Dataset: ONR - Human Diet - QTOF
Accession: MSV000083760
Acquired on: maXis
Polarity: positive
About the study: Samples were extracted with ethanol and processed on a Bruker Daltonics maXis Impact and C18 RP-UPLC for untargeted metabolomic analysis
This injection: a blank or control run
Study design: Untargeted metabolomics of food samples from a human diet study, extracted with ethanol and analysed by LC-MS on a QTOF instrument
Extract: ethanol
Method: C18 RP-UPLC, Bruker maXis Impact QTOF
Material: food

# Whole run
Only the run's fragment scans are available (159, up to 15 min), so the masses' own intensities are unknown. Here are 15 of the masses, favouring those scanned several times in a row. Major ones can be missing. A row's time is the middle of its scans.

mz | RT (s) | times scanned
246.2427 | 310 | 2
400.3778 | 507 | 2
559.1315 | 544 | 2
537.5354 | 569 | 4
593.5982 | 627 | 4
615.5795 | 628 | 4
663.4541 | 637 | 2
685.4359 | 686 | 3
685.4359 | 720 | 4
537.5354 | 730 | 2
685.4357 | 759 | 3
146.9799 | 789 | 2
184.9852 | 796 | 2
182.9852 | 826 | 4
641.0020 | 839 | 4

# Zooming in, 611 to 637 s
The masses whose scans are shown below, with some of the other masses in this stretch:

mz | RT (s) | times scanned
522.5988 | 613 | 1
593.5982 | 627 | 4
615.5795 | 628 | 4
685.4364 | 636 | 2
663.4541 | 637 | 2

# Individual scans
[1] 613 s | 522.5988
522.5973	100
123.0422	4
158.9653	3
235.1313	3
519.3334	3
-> Ion formula probably C36H76N+.

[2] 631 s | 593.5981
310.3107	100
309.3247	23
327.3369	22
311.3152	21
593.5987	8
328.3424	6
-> Ion formula probably C38H77N2O2+. The call may need more than this one scan.
Candidates for C38H76N2O2 [M+H]+, with the chance of each:
CCCCCCCCCCCCCCCCCC(=O)NCCNC(=O)CCCCCCCCCCCCCCCCC: 0.36
none of these: 0.64

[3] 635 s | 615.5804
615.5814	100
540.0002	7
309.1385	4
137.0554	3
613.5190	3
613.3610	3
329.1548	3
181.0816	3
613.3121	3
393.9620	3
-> Composition C38H76N2NaO2+; not identified further. This ion alone may not settle the call.

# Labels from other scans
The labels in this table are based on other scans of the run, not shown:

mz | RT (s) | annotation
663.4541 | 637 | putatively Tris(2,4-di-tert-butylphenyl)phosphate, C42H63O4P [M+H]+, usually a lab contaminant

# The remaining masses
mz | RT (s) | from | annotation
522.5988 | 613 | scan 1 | tentatively C36H76N+
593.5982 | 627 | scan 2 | tentatively C38H77N2O2+
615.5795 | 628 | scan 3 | probably C38H76N2NaO2+
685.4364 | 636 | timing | probably [M+Na]+ of the molecule that gives 663.4541 (putatively Tris(2,4-di-tert-butylphenyl)phosphate), usually a lab contaminant

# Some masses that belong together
- At 637 s, 2 masses probably come from one molecule, putatively Tris(2,4-di-tert-butylphenyl)phosphate (C42H63O4P), usually a lab contaminant: 663.4541 [M+H]+ and 685.4364 [M+Na]+.